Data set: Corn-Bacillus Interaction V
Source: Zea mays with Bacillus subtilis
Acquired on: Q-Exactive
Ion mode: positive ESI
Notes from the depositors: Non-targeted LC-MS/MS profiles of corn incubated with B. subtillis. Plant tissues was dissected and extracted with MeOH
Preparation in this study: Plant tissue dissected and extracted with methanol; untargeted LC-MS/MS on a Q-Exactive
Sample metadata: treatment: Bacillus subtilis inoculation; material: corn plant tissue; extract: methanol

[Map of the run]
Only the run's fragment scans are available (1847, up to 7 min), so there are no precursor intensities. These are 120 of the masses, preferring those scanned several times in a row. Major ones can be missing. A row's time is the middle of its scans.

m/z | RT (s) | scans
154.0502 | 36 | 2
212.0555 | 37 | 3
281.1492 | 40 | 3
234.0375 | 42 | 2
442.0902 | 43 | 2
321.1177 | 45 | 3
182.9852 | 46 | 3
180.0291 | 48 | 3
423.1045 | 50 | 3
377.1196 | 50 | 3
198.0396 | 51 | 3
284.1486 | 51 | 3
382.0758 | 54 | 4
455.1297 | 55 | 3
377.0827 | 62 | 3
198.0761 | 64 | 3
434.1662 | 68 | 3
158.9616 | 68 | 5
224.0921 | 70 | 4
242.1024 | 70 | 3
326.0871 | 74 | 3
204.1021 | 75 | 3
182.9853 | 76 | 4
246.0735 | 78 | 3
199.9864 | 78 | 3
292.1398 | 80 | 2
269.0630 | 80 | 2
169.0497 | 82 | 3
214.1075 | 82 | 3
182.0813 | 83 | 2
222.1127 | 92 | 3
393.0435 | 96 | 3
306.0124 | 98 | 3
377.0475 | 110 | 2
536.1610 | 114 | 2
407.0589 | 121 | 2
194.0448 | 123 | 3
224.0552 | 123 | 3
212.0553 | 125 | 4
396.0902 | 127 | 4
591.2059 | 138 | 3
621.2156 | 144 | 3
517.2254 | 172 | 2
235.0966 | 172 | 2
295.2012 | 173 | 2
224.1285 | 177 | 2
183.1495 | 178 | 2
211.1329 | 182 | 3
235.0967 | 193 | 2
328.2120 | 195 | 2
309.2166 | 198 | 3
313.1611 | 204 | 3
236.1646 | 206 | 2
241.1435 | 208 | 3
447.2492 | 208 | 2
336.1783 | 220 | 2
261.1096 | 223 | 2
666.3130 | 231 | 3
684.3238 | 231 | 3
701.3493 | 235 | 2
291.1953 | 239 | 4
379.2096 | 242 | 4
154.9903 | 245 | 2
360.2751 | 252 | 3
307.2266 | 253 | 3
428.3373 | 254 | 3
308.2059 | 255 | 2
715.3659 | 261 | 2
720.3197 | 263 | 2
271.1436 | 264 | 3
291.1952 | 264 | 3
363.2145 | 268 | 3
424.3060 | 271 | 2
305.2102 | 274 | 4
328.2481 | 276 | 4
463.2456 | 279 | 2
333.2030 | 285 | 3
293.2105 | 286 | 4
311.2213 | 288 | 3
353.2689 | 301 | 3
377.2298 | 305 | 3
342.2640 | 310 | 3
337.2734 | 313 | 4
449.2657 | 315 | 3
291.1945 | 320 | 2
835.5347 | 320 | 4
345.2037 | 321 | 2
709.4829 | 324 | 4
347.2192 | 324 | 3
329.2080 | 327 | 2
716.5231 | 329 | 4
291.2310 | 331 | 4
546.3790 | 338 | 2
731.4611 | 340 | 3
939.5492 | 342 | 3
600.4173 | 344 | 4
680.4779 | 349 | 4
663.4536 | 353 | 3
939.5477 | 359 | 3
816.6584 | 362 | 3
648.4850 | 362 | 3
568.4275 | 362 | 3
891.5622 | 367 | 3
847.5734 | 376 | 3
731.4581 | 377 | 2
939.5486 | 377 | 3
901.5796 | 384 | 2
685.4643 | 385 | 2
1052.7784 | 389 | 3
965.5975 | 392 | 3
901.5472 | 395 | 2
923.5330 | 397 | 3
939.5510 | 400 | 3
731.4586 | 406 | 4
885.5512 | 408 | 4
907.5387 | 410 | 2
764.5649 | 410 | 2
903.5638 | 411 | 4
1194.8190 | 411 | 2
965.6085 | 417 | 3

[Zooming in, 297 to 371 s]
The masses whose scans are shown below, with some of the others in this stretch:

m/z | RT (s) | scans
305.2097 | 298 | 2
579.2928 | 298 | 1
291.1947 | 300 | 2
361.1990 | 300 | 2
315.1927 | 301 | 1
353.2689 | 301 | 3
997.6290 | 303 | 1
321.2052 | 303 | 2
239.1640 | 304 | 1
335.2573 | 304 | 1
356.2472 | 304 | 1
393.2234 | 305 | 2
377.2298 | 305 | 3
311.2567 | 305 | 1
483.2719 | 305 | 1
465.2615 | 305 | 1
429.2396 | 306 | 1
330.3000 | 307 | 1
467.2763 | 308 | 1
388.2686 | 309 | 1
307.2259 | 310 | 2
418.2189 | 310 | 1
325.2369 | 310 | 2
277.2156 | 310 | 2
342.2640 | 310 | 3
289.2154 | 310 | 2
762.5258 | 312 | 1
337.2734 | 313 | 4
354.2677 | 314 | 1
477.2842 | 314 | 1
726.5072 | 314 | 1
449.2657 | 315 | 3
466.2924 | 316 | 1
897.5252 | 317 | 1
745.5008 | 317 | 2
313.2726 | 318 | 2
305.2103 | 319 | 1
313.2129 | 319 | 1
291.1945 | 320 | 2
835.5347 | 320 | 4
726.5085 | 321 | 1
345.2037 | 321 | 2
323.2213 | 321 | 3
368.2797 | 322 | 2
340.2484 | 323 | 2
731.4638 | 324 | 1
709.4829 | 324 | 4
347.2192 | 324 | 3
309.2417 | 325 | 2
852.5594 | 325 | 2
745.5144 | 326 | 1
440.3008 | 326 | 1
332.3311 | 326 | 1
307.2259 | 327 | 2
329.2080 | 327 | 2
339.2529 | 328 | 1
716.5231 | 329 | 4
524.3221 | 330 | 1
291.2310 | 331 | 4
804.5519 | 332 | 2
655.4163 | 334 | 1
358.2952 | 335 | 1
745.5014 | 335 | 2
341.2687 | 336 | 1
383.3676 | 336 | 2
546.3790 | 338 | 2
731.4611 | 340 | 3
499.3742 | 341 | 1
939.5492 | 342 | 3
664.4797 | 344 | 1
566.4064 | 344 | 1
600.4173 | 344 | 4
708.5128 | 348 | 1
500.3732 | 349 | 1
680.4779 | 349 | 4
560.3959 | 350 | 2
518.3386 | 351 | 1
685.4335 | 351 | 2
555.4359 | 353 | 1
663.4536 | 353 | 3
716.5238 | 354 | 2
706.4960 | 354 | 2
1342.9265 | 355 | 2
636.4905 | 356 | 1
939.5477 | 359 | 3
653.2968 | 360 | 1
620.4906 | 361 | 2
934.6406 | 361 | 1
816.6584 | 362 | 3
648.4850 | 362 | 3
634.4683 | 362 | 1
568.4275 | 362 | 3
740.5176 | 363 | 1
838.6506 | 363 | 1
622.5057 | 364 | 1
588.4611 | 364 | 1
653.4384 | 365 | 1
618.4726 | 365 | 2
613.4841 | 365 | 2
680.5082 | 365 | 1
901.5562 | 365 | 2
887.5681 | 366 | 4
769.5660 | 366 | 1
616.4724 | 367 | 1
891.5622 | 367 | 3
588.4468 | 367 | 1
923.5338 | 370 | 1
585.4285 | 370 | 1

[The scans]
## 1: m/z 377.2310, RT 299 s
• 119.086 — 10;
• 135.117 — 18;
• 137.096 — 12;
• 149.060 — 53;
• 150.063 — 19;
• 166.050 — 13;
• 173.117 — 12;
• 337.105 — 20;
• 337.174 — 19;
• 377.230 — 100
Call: Tentative composition C20H34NaO5+. This scan alone may not settle the call.
Peak assignments:
  377.230: C20H34NaO5+ (precursor)
  173.117: C9H17O3+
  149.060: C9H9O2+
  137.096: C9H13O+
  135.117: C10H15+
  119.086: C9H11+

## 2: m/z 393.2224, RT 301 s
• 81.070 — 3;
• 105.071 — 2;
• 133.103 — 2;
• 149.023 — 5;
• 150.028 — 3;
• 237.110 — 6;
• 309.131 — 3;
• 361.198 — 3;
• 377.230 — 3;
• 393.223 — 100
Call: C20H34NaO6+; most likely C20H34O6 as [M+Na]+. No structure assigned. This scan alone may not settle the call.
Peak assignments:
  393.223: C20H34NaO6+ (precursor)
  361.198: C19H30NaO5+ (CH4O lost)
  309.131: C14H22NaO6+ (C6H12 lost)
  237.110: C11H18NaO4+ (C9H16O2 lost)
  149.023: C8H5O3+
  81.070: C6H9+

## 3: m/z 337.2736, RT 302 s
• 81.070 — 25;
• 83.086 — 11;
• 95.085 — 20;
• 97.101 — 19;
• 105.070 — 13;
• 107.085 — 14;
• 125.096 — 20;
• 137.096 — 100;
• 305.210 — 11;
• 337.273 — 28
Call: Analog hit: FA 18:2 | [M+H]+ | delta +56.0262 | +C3H4O. That gives C21H36O3 ([M+H]+). Treat the relationship as a lead only.
Peak assignments:
  337.273: C21H37O3+ (precursor)
  137.096: C9H13O+
  125.096: C8H13O+
  107.085: C8H11+
  105.070: C8H9+
  97.101: C7H13+
  95.085: C7H11+
  83.086: C6H11+
  81.070: C6H9+

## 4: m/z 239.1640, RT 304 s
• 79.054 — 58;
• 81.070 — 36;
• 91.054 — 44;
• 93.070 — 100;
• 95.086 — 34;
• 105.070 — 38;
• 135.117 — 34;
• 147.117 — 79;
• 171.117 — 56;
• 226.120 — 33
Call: C14H23O3+; most likely C14H22O3 as [M+H]+. No structure assigned.
Peak assignments:
  171.117: C13H15+
  147.117: C11H15+ (C3H8O3 lost)
  135.117: C10H15+ (C4H8O3 lost)
  105.070: C8H9+ (C6H14O3 lost)
  95.086: C7H11+ (C7H12O3 lost)
  93.070: C7H9+ (C7H14O3 lost)
  91.054: C7H7+ (C7H16O3 lost)
  81.070: C6H9+ (C8H14O3 lost)
  79.054: C6H7+ (C8H16O3 lost)

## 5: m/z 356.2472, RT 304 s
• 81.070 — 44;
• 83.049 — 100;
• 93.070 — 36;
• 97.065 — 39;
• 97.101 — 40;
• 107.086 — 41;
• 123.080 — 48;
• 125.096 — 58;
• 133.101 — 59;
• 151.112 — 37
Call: By mass alone: 133.101 C10H13+, 107.086 C8H11+, 97.101 C7H13+, 93.070 C7H9+, 81.070 C6H9+.

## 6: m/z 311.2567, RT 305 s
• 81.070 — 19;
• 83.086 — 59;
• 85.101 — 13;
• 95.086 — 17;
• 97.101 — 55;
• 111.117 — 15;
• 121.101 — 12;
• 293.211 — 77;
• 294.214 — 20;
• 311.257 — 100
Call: The ion is C19H35O3+. Class: Glycerolipids.
Peak assignments:
  311.257: C19H35O3+ (precursor)
  121.101: C9H13+ (C10H22O3 lost)
  111.117: C8H15+
  97.101: C7H13+
  95.086: C7H11+
  85.101: C6H13+
  83.086: C6H11+
  81.070: C6H9+

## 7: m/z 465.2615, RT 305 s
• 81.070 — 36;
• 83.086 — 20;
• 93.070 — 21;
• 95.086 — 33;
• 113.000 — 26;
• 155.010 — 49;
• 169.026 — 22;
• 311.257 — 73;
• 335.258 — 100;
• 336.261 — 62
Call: Tentative composition C22H42O8P+.
Peak assignments:
  335.258: C21H35O3+
  311.257: C19H35O3+ (C3H7O5P lost)
  169.026: C4H10O5P+
  155.010: C3H8O5P+
  113.000: CH6O4P+
  95.086: C7H11+
  93.070: C7H9+
  83.086: C6H11+
  81.070: C6H9+

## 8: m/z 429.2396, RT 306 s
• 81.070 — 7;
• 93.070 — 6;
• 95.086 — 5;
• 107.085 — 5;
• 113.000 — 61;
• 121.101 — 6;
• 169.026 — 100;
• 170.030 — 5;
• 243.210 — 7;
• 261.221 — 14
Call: Tentative formulas, best first: C22H38O6P+ 0.49. By mass alone: 121.101 C9H13+, 107.085 C8H11+, 95.086 C7H11+, 93.070 C7H9+, 81.070 C6H9+.

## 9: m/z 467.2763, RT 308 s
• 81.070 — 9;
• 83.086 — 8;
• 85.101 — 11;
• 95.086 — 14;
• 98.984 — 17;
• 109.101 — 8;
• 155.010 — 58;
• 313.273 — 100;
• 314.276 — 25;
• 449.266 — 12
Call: Tentative composition C22H44O8P+. Class: Glycerophospholipids.
Peak assignments:
  449.266: C22H42O7P+ (H2O lost)
  313.273: C19H37O3+ (C3H7O5P lost)
  155.010: C3H8O5P+
  109.101: C8H13+
  98.984: H4O4P+
  95.086: C7H11+
  85.101: C6H13+
  83.086: C6H11+
  81.070: C6H9+

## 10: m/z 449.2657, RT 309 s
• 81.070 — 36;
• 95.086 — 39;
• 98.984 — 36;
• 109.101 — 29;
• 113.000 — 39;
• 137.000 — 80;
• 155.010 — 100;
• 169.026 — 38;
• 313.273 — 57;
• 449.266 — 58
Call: [M+H]+ of C22H41O7P; a weak lead is CCCCCC=CCC=CCCCCCCCC(=O)OCC(O)COP(=O)(O)OC or something close to it. This scan alone may not settle the call.
Ranked candidates for C22H41O7P [M+H]+:
  CCCCCC=CCC=CCCCCCCCC(=O)OCC(O)COP(=O)(O)OC: 36%
  CCCCCC=CCC=CCCCCCCCC(=O)OC(CO)COP(=O)(O)OC (in silico): 4%
  not listed: 60%
Peak assignments:
  449.266: C22H42O7P+ (precursor)
  313.273: C19H37O3+ (C3H5O4P lost)
  169.026: C4H10O5P+
  155.010: C3H8O5P+
  137.000: C3H6O4P+
  113.000: CH6O4P+
  109.101: C8H13+
  98.984: H4O4P+
  95.086: C7H11+
  81.070: C6H9+

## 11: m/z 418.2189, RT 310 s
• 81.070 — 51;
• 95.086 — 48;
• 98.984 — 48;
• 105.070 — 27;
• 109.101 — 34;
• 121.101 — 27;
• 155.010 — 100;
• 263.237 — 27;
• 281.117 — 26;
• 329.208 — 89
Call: By mass alone: 121.101 C9H13+, 109.101 C8H13+, 105.070 C8H9+, 95.086 C7H11+, 81.070 C6H9+.

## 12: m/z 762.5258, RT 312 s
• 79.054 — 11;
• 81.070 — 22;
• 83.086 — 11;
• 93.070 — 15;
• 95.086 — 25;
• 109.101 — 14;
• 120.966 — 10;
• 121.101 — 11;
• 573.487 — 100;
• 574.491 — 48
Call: Tentative composition C38H78NNaO10P+. Another ion of the same compound would help confirm this.
Peak assignments:
  121.101: C9H13+
  109.101: C8H13+
  95.086: C7H11+
  93.070: C7H9+
  83.086: C6H11+
  81.070: C6H9+
  79.054: C6H7+

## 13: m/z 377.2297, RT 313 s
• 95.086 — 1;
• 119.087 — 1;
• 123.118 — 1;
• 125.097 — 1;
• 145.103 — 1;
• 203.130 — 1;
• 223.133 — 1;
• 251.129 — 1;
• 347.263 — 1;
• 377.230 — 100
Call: Tentative composition C20H34NaO5+.

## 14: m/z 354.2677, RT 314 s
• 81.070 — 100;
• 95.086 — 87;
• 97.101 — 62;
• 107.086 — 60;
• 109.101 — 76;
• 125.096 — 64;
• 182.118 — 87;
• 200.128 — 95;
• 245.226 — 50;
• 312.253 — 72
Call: By mass alone: 109.101 C8H13+, 107.086 C8H11+, 97.101 C7H13+, 95.086 C7H11+, 81.070 C6H9+.

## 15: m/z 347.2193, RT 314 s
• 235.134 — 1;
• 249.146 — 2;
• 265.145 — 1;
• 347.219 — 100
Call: Tentative composition C19H32NaO4+. This scan alone may not settle the call.
Peak assignments:
  347.219: C19H32NaO4+ (precursor)
  249.146: C13H22NaO3+ (C6H10O lost)
  235.134: C14H19O3+

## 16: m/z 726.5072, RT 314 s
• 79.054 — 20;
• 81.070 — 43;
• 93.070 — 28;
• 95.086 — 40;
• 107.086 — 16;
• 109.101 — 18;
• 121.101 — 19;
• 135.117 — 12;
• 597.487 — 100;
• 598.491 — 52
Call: [M+NH4]+ of C40H69O8P; a weak lead is CCC=CCC=CCC=CCCCCCCCC(=O)OC(COC(=O)CCCCCCCC=CCC=CCCCCC)COP(=O)(O)OC or something close to it. Class: Glycerophospholipids.
Peak assignments:
  135.117: C10H15+
  121.101: C9H13+
  109.101: C8H13+
  107.086: C8H11+
  95.086: C7H11+
  93.070: C7H9+
  81.070: C6H9+
  79.054: C6H7+

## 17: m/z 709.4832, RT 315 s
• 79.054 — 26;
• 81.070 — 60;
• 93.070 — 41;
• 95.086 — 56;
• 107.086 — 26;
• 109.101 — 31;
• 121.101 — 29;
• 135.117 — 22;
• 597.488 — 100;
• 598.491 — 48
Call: [M+H]+ of C40H69O8P; a weak lead is CCC=CCC=CCC=CCCCCCCCC(=O)OC(COC(=O)CCCCCCCC=CCC=CCCCCC)COP(=O)(O)OC or something close to it.
Peak assignments:
  597.488: C39H65O4+ (CH5O4P lost)
  135.117: C10H15+
  121.101: C9H13+
  109.101: C8H13+
  107.086: C8H11+
  95.086: C7H11+
  93.070: C7H9+
  81.070: C6H9+
  79.054: C6H7+

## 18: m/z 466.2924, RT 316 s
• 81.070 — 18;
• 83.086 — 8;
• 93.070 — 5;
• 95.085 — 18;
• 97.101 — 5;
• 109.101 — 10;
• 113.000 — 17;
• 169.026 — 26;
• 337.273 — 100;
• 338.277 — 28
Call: Elutes with scan 10, and the two masses fit one molecule, C22H41O7P, as [M+H]+ there and [M+NH4]+ here. [M+NH4]+ of C22H41O7P; a weak lead is CCCCCC=CCC=CCCCCCCCC(=O)OCC(O)COP(=O)(O)OC or something close to it. Class: Glycerophospholipids.
Peak assignments:
  337.273: C21H37O3+
  169.026: C4H10O5P+
  113.000: CH6O4P+
  109.101: C8H13+
  97.101: C7H13+
  95.085: C7H11+
  93.070: C7H9+
  83.086: C6H11+
  81.070: C6H9+

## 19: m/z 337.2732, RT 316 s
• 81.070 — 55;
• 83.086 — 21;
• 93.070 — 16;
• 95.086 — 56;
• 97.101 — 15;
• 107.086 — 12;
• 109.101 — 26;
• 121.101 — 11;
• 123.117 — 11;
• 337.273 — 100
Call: Tentatively the lipid MG 18:2 (C21H38O4, [M+H-H2O]+).
Peak assignments:
  337.273: C21H37O3+ (precursor)
  123.117: C9H15+
  121.101: C9H13+
  109.101: C8H13+
  107.086: C8H11+
  97.101: C7H13+
  95.086: C7H11+
  93.070: C7H9+
  83.086: C6H11+
  81.070: C6H9+

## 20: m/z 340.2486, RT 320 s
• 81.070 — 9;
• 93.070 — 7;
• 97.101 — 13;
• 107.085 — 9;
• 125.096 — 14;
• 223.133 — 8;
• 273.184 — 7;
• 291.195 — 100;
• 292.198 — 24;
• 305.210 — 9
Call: Tentatively the lipid FA 18:4;O2 methyl ester (C19H30O4, [M+NH4]+).
Peak assignments:
  305.210: C19H29O3+ (H2O + NH3 lost)
  291.195: C18H27O3+
  273.184: C18H25O2+
  223.133: C13H19O3+ (C6H15NO lost)
  125.096: C8H13O+
  107.085: C8H11+
  97.101: C7H13+
  93.070: C7H9+
  81.070: C6H9+

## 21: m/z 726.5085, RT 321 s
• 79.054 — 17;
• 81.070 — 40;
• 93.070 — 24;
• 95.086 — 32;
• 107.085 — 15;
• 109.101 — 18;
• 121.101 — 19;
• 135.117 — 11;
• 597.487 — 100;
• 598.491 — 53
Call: [M+NH4]+ of C40H69O8P; a weak lead is CCC=CCC=CCC=CCCCCCCCC(=O)OC(COC(=O)CCCCCCCC=CCC=CCCCCC)COP(=O)(O)OC or something close to it. Class: Glycerophospholipids.
Peak assignments:
  135.117: C10H15+
  121.101: C9H13+
  109.101: C8H13+
  107.085: C8H11+
  95.086: C7H11+
  93.070: C7H9+
  81.070: C6H9+
  79.054: C6H7+

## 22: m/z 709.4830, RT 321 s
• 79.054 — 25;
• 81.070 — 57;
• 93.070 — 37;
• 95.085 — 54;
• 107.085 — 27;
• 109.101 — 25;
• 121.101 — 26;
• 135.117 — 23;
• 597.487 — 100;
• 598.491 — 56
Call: [M+H]+ of C40H69O8P; a weak lead is CCC=CCC=CCC=CCCCCCCCC(=O)OC(COC(=O)CCCCCCCC=CCC=CCCCCC)COP(=O)(O)OC or something close to it. Class: Glycerophospholipids.
Peak assignments:
  597.487: C39H65O4+ (CH5O4P lost)
  135.117: C10H15+
  121.101: C9H13+
  109.101: C8H13+
  107.085: C8H11+
  95.085: C7H11+
  93.070: C7H9+
  81.070: C6H9+
  79.054: C6H7+

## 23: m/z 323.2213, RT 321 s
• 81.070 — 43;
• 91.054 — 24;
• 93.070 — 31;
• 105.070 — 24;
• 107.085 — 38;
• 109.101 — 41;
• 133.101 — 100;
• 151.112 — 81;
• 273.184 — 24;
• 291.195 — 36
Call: Tentatively the lipid FA 18:4;O2 methyl ester (C19H30O4, [M+H]+).
Peak assignments:
  291.195: C18H27O3+ (CH4O lost)
  273.184: C18H25O2+
  151.112: C10H15O+ (C9H16O3 lost)
  133.101: C10H13+ (C9H18O4 lost)
  109.101: C8H13+
  107.085: C8H11+
  105.070: C8H9+
  93.070: C7H9+
  91.054: C7H7+
  81.070: C6H9+

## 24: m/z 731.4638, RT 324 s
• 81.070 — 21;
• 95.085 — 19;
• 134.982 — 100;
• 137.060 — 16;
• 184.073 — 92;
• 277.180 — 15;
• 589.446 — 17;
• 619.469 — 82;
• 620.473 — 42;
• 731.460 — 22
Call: Elutes with scan 17, and the two masses fit one molecule, C40H69O8P, as [M+H]+ there and [M+Na]+ here. Without that clue: By mass alone: 95.085 C7H11+, 81.070 C6H9+.

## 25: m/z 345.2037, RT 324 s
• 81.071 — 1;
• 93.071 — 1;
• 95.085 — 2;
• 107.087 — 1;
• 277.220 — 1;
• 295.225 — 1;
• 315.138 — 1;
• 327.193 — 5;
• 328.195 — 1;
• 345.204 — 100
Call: Appears at about the same time as scan 20, and the two masses fit one molecule, C19H30O4, as [M+NH4]+ there and [M+Na]+ here. That would make the ion C19H30NaO4+.
Peak assignments:
  345.204: C19H30NaO4+ (precursor)
  327.193: C19H28NaO3+ (H2O lost)
  95.085: C7H11+
  93.071: C7H9+
  81.071: C6H9+

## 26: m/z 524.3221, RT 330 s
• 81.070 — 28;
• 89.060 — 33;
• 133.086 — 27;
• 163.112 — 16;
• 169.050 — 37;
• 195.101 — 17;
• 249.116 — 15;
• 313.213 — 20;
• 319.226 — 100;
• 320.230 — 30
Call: Tentative composition C28H46NO8+.
Peak assignments:
  319.226: C20H31O3+
  249.116: C17H15NO+•
  195.101: C11H15O3+
  169.050: C8H9O4+
  163.112: C11H15O+
  81.070: C6H9+

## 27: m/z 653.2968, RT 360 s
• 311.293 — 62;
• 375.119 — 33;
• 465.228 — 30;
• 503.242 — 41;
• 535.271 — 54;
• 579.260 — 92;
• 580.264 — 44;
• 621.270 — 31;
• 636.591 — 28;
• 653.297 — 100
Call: Tentative composition C37H41N4O7+.
Ranked candidates for C37H40N4O7 [M+H]+:
  C=Cc1c2[nH]c(c1C)C=C1N=C(C(=C(O)C(=O)OC)C3=NC(=CC4=NC(=C2)C(C)=C4CC)C(C)=C3C(=O)OC)C(CCC(=O)OC)C1C: 19%
  C=CC1=C(C)C2=NC1=CC1=NC(=C(CC)C1=CO)C=C1N=C(C(CC(=O)OC)=C3NC(=C2)C(C)C3CCC(=O)OC)C(C(=O)OC)=C1C: 4%
  C=Cc1c(C)c2cc3nc(c4c5nc(cc6[nH]c(cc1[nH]2)c(C)c6CC)C(C)=C5C(=O)OC4(OC)C(=O)OC)C(CCC(=O)OC)C3C: 4%
  not listed: 73%
Peak assignments:
  653.297: C37H41N4O7+ (precursor)
  621.270: C36H37N4O6+ (CH4O lost)
  579.260: C34H35N4O5+ (C3H6O2 lost)
  375.119: C18H19N2O7+

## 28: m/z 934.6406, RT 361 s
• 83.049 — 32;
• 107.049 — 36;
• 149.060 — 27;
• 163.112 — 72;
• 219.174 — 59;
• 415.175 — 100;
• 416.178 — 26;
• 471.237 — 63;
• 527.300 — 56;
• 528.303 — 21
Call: Likely CC(C)(C)c1cc(CCC(=O)OCC(CO)(COC(=O)CCc2cc(C(C)(C)C)c(O)c(C(C)(C)C)c2)COC(=O)CCc2cc(C(C)(C)C)c(O)c(C(C)(C)C)c2)cc(C(C)(C)C)c1O (C56H84O10, [M+NH4]+).
Ranked candidates for C56H84O10 [M+NH4]+:
  CC(C)(C)c1cc(CCC(=O)OCC(CO)(COC(=O)CCc2cc(C(C)(C)C)c(O)c(C(C)(C)C)c2)COC(=O)CCc2cc(C(C)(C)C)c(O)c(C(C)(C)C)c2)cc(C(C)(C)C)c1O: 75%
  not listed: 25%
Peak assignments:
  527.300: C31H43O7+
  471.237: C27H35O7+
  415.175: C23H27O7+
  219.174: C15H23O+ (piece *Cc1cc(C(C)(C)C)c(O)c(C(C)(C)C)c1)
  163.112: C11H15O+
  149.060: C9H9O2+
  107.049: C7H7O+ hydroxybenzyl
  83.049: C5H7O+

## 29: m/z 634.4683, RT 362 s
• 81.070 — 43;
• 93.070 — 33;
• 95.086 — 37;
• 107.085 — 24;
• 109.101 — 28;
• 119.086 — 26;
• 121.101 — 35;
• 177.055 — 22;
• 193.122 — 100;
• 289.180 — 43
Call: Tentative formulas, best first: C37H64NO7+ 0.65. Assuming C37H64NO7+: assigned product ions: 289.180 C18H25O3+, 193.122 C12H17O2+, 177.055 C10H9O3+, 121.101 C9H13+, 119.086 C9H11+, 109.101 C8H13+, 107.085 C8H11+, 95.086 C7H11+, 93.070 C7H9+, 81.070 C6H9+.

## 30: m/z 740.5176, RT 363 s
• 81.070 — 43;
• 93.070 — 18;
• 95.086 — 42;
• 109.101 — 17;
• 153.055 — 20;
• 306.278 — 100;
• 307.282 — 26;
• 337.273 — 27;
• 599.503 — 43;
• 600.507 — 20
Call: Tentative composition C41H75NO8P+. This scan alone may not settle the call.
Peak assignments:
  599.503: C39H67O4+ (C2H8NO4P lost)
  337.273: C21H37O3+
  306.278: C20H36NO+
  153.055: C8H9O3+
  109.101: C8H13+
  95.086: C7H11+
  93.070: C7H9+
  81.070: C6H9+

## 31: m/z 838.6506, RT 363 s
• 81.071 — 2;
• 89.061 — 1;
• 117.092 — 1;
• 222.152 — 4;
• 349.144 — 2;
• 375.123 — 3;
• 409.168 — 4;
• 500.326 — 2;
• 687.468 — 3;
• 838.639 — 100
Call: By mass alone: 81.071 C6H9+.

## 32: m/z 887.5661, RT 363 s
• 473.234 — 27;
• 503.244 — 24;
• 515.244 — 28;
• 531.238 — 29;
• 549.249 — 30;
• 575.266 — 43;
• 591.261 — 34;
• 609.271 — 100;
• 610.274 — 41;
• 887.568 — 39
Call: C55H75N4O6+; most likely C55H74N4O6 as [M+H]+. No structure assigned.
Ranked candidates for C55H74N4O6 [M+H]+:
  Bacteriochlorophyll B, CC=C1c2cc3[nH]c4c(c3C)C(=O)C(C(=O)OC)c4c3nc(cc4[nH]c(cc(n2)C1C)c(C(C)=O)c4C)C(C)C3CCC(=O)OCC=C(C)CCCC(C)CCCC(C)CCCC(C)C: 18%
  C=Cc1c2[nH]c(c1C)C=C1NC(=C3c4[nH]c(c(C)c4C(=O)C3C(=O)OC)C=c3[nH]c(c(C=O)c3CC)=C2)C(CCC(=O)OCC=C(C)CCCC(C)CCCC(C)CCCC(C)C)C1C: 6%
  CC=C1c2cc3[nH]c4c(c5nc(cc6[nH]c(cc(n2)C1C)c(C(C)=O)c6C)C(C)C5CCC(=O)OCC=C(C)CCCC(C)CCCC(C)CCCC(C)C)C(C(=O)OC)=C(O)c4c3C: 3%
  not listed: 73%
Peak assignments:
  887.568: C55H75N4O6+ (precursor)
  609.271: C35H37N4O6+
  591.261: C35H35N4O5+
  575.266: C35H35N4O4+
  549.249: C33H33N4O4+
  531.238: C33H31N4O3+

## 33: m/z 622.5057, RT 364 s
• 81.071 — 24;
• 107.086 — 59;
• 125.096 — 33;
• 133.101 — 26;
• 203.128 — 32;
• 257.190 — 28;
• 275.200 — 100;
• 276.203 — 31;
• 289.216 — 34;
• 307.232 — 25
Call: Tentative formulas, best first: C37H68NO6+ 0.53. If right, neutral C37H64O6, [M+NH4]+. Assuming C37H68NO6+: assigned product ions: 289.216 C19H29O2+, 275.200 C18H27O2+, 257.190 C18H25O+, 203.128 C10H19O4+, 133.101 C10H13+, 125.096 C8H13O+, 107.086 C8H11+, 81.071 C6H9+.

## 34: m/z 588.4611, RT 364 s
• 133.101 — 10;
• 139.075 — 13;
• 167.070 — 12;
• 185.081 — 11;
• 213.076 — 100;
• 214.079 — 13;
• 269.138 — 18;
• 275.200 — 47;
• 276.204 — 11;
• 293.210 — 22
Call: By mass alone: 133.101 C10H13+.

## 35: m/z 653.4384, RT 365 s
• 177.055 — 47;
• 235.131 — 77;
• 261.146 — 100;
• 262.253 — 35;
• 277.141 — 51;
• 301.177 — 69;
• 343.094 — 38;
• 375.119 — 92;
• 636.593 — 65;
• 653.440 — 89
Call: No annotation.

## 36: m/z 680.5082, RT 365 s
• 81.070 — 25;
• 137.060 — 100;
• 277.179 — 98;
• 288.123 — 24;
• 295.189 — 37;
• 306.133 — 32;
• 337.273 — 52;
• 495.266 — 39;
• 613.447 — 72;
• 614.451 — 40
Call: Tentative composition C39H70NO8+.
Peak assignments:
  614.451: C38H62O6+•
  613.447: C38H61O6+
  337.273: C21H37O3+
  306.133: C16H20NO5+
  295.189: C17H27O4+
  288.123: C16H18NO4+
  277.179: C17H25O3+
  137.060: C8H9O2+
  81.070: C6H9+

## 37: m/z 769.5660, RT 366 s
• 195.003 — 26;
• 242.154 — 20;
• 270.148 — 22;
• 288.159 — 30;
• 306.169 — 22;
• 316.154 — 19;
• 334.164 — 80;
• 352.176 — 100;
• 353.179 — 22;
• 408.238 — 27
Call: No confident match or formula.

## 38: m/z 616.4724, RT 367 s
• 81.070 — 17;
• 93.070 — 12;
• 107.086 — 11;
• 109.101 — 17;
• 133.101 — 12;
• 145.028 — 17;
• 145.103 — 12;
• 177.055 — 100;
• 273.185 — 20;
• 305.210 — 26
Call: By mass alone: 133.101 C10H13+, 109.101 C8H13+, 107.086 C8H11+, 93.070 C7H9+, 81.070 C6H9+.

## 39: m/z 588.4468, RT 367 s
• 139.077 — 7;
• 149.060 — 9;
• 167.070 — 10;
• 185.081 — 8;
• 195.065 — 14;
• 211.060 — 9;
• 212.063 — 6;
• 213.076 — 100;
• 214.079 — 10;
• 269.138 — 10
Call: C32H62NO8+; most likely C32H58O8 as [M+NH4]+. No structure assigned.
Ranked candidates for C32H58O8 [M+NH4]+:
  tris(2-ethylhexyl) 2-acetyloxypropane-1,2,3-tricarboxylate, CCCCC(CC)COC(=O)CC(CC(=O)OCC(CC)CCCC)(OC(C)=O)C(=O)OCC(CC)CCCC: 27%
  not listed: 73%
Peak assignments:
  269.138: C14H21O5+
  213.076: C10H13O5+
  211.060: C10H11O5+
  195.065: C10H11O4+
  185.081: C9H13O4+
  167.070: C9H11O3+
  149.060: C9H9O2+

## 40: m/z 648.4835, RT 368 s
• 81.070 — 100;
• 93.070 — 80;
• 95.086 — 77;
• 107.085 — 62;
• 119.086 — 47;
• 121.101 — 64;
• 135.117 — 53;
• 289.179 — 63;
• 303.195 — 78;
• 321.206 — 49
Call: Tentative formulas, best first: C38H66NO7+ 0.54. Assuming C38H66NO7+: fragment formulas: 321.206 C19H29O4+, 303.195 C19H27O3+, 289.179 C18H25O3+, 135.117 C10H15+, 121.101 C9H13+, 119.086 C9H11+, 107.085 C8H11+, 95.086 C7H11+, 93.070 C7H9+, 81.070 C6H9+.

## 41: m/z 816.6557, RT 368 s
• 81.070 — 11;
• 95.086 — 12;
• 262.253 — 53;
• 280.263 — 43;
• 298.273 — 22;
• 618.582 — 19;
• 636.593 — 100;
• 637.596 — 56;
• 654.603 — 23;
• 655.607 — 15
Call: C46H90NO10+; most likely C46H89NO10 as [M+H]+. No structure assigned.
Peak assignments:
  654.603: C40H80NO5+ (C6H10O5 lost)
  636.593: C40H78NO4+ (C6H12O6 lost)
  618.582: C40H76NO3+ (C6H14O7 lost)
  298.273: C18H36NO2+
  280.263: C18H34NO+
  262.253: C18H32N+
  95.086: C7H11+
  81.070: C6H9+

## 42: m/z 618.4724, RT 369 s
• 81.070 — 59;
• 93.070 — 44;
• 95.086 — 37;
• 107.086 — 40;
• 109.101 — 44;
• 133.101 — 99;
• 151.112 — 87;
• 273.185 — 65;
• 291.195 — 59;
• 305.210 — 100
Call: Tentative formulas, best first: C37H64NO6+ 0.58. Assuming C37H64NO6+: assigned product ions: 305.210 C19H29O3+, 291.195 C18H27O3+, 273.185 C18H25O2+, 151.112 C10H15O+, 133.101 C10H13+, 109.101 C8H13+, 107.086 C8H11+, 95.086 C7H11+, 93.070 C7H9+, 81.070 C6H9+.

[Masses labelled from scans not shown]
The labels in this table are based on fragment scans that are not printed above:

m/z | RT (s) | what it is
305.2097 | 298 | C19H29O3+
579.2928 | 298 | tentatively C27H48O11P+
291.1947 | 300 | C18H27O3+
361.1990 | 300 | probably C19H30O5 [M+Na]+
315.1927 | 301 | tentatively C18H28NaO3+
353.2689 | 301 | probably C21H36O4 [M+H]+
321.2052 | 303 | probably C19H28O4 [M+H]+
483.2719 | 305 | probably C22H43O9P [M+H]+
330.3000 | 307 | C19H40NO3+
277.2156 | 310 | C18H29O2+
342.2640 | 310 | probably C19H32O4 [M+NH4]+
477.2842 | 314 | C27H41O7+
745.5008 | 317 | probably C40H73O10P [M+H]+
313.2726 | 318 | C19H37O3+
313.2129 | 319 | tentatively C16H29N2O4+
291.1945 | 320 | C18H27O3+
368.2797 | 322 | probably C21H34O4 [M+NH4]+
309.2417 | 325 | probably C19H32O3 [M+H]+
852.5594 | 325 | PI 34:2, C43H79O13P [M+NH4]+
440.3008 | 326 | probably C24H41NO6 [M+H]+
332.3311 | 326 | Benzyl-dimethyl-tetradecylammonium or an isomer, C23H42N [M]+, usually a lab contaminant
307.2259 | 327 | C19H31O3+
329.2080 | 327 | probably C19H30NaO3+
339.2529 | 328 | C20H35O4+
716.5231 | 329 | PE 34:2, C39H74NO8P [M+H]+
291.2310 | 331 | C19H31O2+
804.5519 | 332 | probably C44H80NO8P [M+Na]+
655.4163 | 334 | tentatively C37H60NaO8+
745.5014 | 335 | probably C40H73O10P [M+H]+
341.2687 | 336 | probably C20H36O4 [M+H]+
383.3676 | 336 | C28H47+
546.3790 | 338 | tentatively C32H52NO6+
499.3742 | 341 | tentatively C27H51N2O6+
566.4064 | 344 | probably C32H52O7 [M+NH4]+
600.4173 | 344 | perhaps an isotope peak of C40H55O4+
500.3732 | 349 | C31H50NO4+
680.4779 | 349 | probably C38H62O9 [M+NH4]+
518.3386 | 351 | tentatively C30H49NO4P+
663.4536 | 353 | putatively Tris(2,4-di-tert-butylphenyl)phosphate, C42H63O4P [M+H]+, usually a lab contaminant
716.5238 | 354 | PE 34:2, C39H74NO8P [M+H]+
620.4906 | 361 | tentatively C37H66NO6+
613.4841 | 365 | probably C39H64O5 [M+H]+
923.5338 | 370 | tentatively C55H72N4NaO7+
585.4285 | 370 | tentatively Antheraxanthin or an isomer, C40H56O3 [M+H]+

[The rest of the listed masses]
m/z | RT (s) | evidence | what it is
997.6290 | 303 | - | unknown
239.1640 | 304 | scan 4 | probably C14H22O3 [M+H]+
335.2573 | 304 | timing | probably [M+H-H2O]+ of the molecule that gives 353.2689 (C21H36O4)
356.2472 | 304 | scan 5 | unknown
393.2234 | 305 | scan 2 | probably C20H34O6 [M+Na]+
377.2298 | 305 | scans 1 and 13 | tentatively C20H34NaO5+
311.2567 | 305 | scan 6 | C19H35O3+
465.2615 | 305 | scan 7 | tentatively C22H42O8P+
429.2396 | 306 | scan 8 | unknown
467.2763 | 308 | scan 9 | tentatively C22H44O8P+
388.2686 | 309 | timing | probably [M+NH4]+ of the molecule that gives 393.2234 (C20H34O6)
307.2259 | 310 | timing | probably [M+H-H2O]+ of the molecule that gives 342.2640 (C19H32O4)
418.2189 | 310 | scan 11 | unknown
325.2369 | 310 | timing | probably [M+H]+ of the molecule that gives 342.2640 (C19H32O4)
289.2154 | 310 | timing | probably [M+H-2H2O]+ of the molecule that gives 342.2640 (C19H32O4)
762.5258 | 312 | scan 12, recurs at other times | tentatively C38H78NNaO10P+ (perhaps background, or a peak's tail)
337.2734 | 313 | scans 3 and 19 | tentatively MG 18:2, C21H38O4 [M+H-H2O]+
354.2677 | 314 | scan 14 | unknown
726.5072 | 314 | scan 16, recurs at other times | tentatively CCC=CCC=CCC=CCCCCCCCC(=O)OC(COC(=O)CCCCCCCC=CCC=CCCCCC)COP(=O)(O)OC or an isomer, C40H69O8P [M+NH4]+ (perhaps background, or a peak's tail)
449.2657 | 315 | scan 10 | tentatively CCCCCC=CCC=CCCCCCCCC(=O)OCC(O)COP(=O)(O)OC or an isomer, C22H41O7P [M+H]+
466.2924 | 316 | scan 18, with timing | probably [M+NH4]+ of the molecule that gives 449.2657 (tentatively CCCCCC=CCC=CCCCCCCCC(=O)OCC(O)COP(=O)(O)OC or an isomer)
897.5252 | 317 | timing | probably [2M+H]+ of the molecule that gives 449.2657 (tentatively CCCCCC=CCC=CCCCCCCCC(=O)OCC(O)COP(=O)(O)OC or an isomer)
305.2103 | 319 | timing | probably [M+H-H2O]+ of the molecule that gives 340.2484 (tentatively FA 18:4;O2 methyl ester)
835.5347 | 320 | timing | probably [M+H]+ of the molecule that gives 852.5594 (PI 34:2)
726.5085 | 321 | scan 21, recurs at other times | tentatively CCC=CCC=CCC=CCCCCCCCC(=O)OC(COC(=O)CCCCCCCC=CCC=CCCCCC)COP(=O)(O)OC or an isomer, C40H69O8P [M+NH4]+ (perhaps background, or a peak's tail)
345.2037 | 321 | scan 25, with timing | probably [M+Na]+ of the molecule that gives 340.2484 (tentatively FA 18:4;O2 methyl ester)
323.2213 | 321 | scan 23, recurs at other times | tentatively FA 18:4;O2 methyl ester, C19H30O4 [M+H]+ (perhaps background, or a peak's tail)
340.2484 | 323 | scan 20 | tentatively FA 18:4;O2 methyl ester, C19H30O4 [M+NH4]+
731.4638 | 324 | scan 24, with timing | probably [M+Na]+ of the molecule that gives 709.4829 (C40H69O8P)
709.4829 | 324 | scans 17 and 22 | tentatively CCC=CCC=CCC=CCCCCCCCC(=O)OC(COC(=O)CCCCCCCC=CCC=CCCCCC)COP(=O)(O)OC or an isomer, C40H69O8P [M+H]+
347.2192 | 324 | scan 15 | tentatively C19H32NaO4+
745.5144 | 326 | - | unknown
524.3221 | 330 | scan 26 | tentatively C28H46NO8+
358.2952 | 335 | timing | probably [M+NH4]+ of the molecule that gives 341.2687 (C20H36O4)
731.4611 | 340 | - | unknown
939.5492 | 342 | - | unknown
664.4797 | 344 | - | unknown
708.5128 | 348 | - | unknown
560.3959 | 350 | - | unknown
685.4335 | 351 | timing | probably [M+Na]+ of the molecule that gives 663.4536 (putatively Tris(2,4-di-tert-butylphenyl)phosphate), usually a lab contaminant
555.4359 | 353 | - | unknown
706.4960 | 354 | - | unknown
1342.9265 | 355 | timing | probably [2M+NH4]+ of the molecule that gives 663.4536 (putatively Tris(2,4-di-tert-butylphenyl)phosphate), usually a lab contaminant
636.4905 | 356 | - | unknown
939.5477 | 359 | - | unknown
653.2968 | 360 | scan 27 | tentatively C37H41N4O7+
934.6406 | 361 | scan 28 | likely CC(C)(C)c1cc(CCC(=O)OCC(CO)(COC(=O)CCc2cc(C(C)(C)C)c(O)c(C(C)(C)C)c2)COC(=O)CCc2cc(C(C)(C)C)c(O)c(C(C)(C)C)c2)cc(C(C)(C)C)c1O, C56H84O10 [M+NH4]+, usually a lab contaminant
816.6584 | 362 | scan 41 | probably C46H89NO10 [M+H]+
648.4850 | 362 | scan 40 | unknown
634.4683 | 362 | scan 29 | unknown
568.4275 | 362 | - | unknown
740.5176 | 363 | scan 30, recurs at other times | tentatively C41H75NO8P+ (perhaps background, or a peak's tail)
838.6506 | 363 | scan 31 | unknown
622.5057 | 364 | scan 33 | unknown
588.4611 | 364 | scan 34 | unknown
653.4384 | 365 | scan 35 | unknown
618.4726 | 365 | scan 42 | unknown
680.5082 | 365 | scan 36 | tentatively C39H70NO8+
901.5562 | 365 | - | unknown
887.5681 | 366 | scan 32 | probably C55H74N4O6 [M+H]+
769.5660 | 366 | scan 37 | unknown
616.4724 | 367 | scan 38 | unknown
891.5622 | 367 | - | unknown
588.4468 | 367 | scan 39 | probably C32H58O8 [M+NH4]+

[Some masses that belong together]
- At 301 s, 2 masses probably come from one molecule, C21H36O4: 353.2689 [M+H]+ and 335.2573 [M+H-H2O]+.
- At 305 s, 2 masses probably come from one molecule, C20H34O6: 393.2234 [M+Na]+ and 388.2686 [M+NH4]+.
- At 310 s, 4 masses probably come from one molecule, C19H32O4: 342.2640 [M+NH4]+, 325.2369 [M+H]+, 307.2259 [M+H-H2O]+ and 289.2154 [M+H-2H2O]+.
- At 315 s, 3 masses probably come from one molecule, tentatively CCCCCC=CCC=CCCCCCCCC(=O)OCC(O)COP(=O)(O)OC or an isomer (C22H41O7P): 449.2657 [M+H]+, 466.2924 [M+NH4]+ and 897.5252 [2M+H]+.
- At 323 s, 3 masses probably come from one molecule, tentatively FA 18:4;O2 methyl ester (C19H30O4): 340.2484 [M+NH4]+, 345.2037 [M+Na]+ and 305.2103 [M+H-H2O]+.
- At 324 s, 2 masses probably come from one molecule, tentatively CCC=CCC=CCC=CCCCCCCCC(=O)OC(COC(=O)CCCCCCCC=CCC=CCCCCC)COP(=O)(O)OC or an isomer (C40H69O8P): 709.4829 [M+H]+ and 731.4638 [M+Na]+.
- At 325 s, 2 masses probably come from one molecule, PI 34:2 (C43H79O13P): 852.5594 [M+NH4]+ and 835.5347 [M+H]+.
- At 336 s, 2 masses probably come from one molecule, C20H36O4: 341.2687 [M+H]+ and 358.2952 [M+NH4]+.
- At 353 s, 3 masses probably come from one molecule, putatively Tris(2,4-di-tert-butylphenyl)phosphate (C42H63O4P), usually a lab contaminant: 663.4536 [M+H]+, 685.4335 [M+Na]+ and 1342.9265 [2M+NH4]+.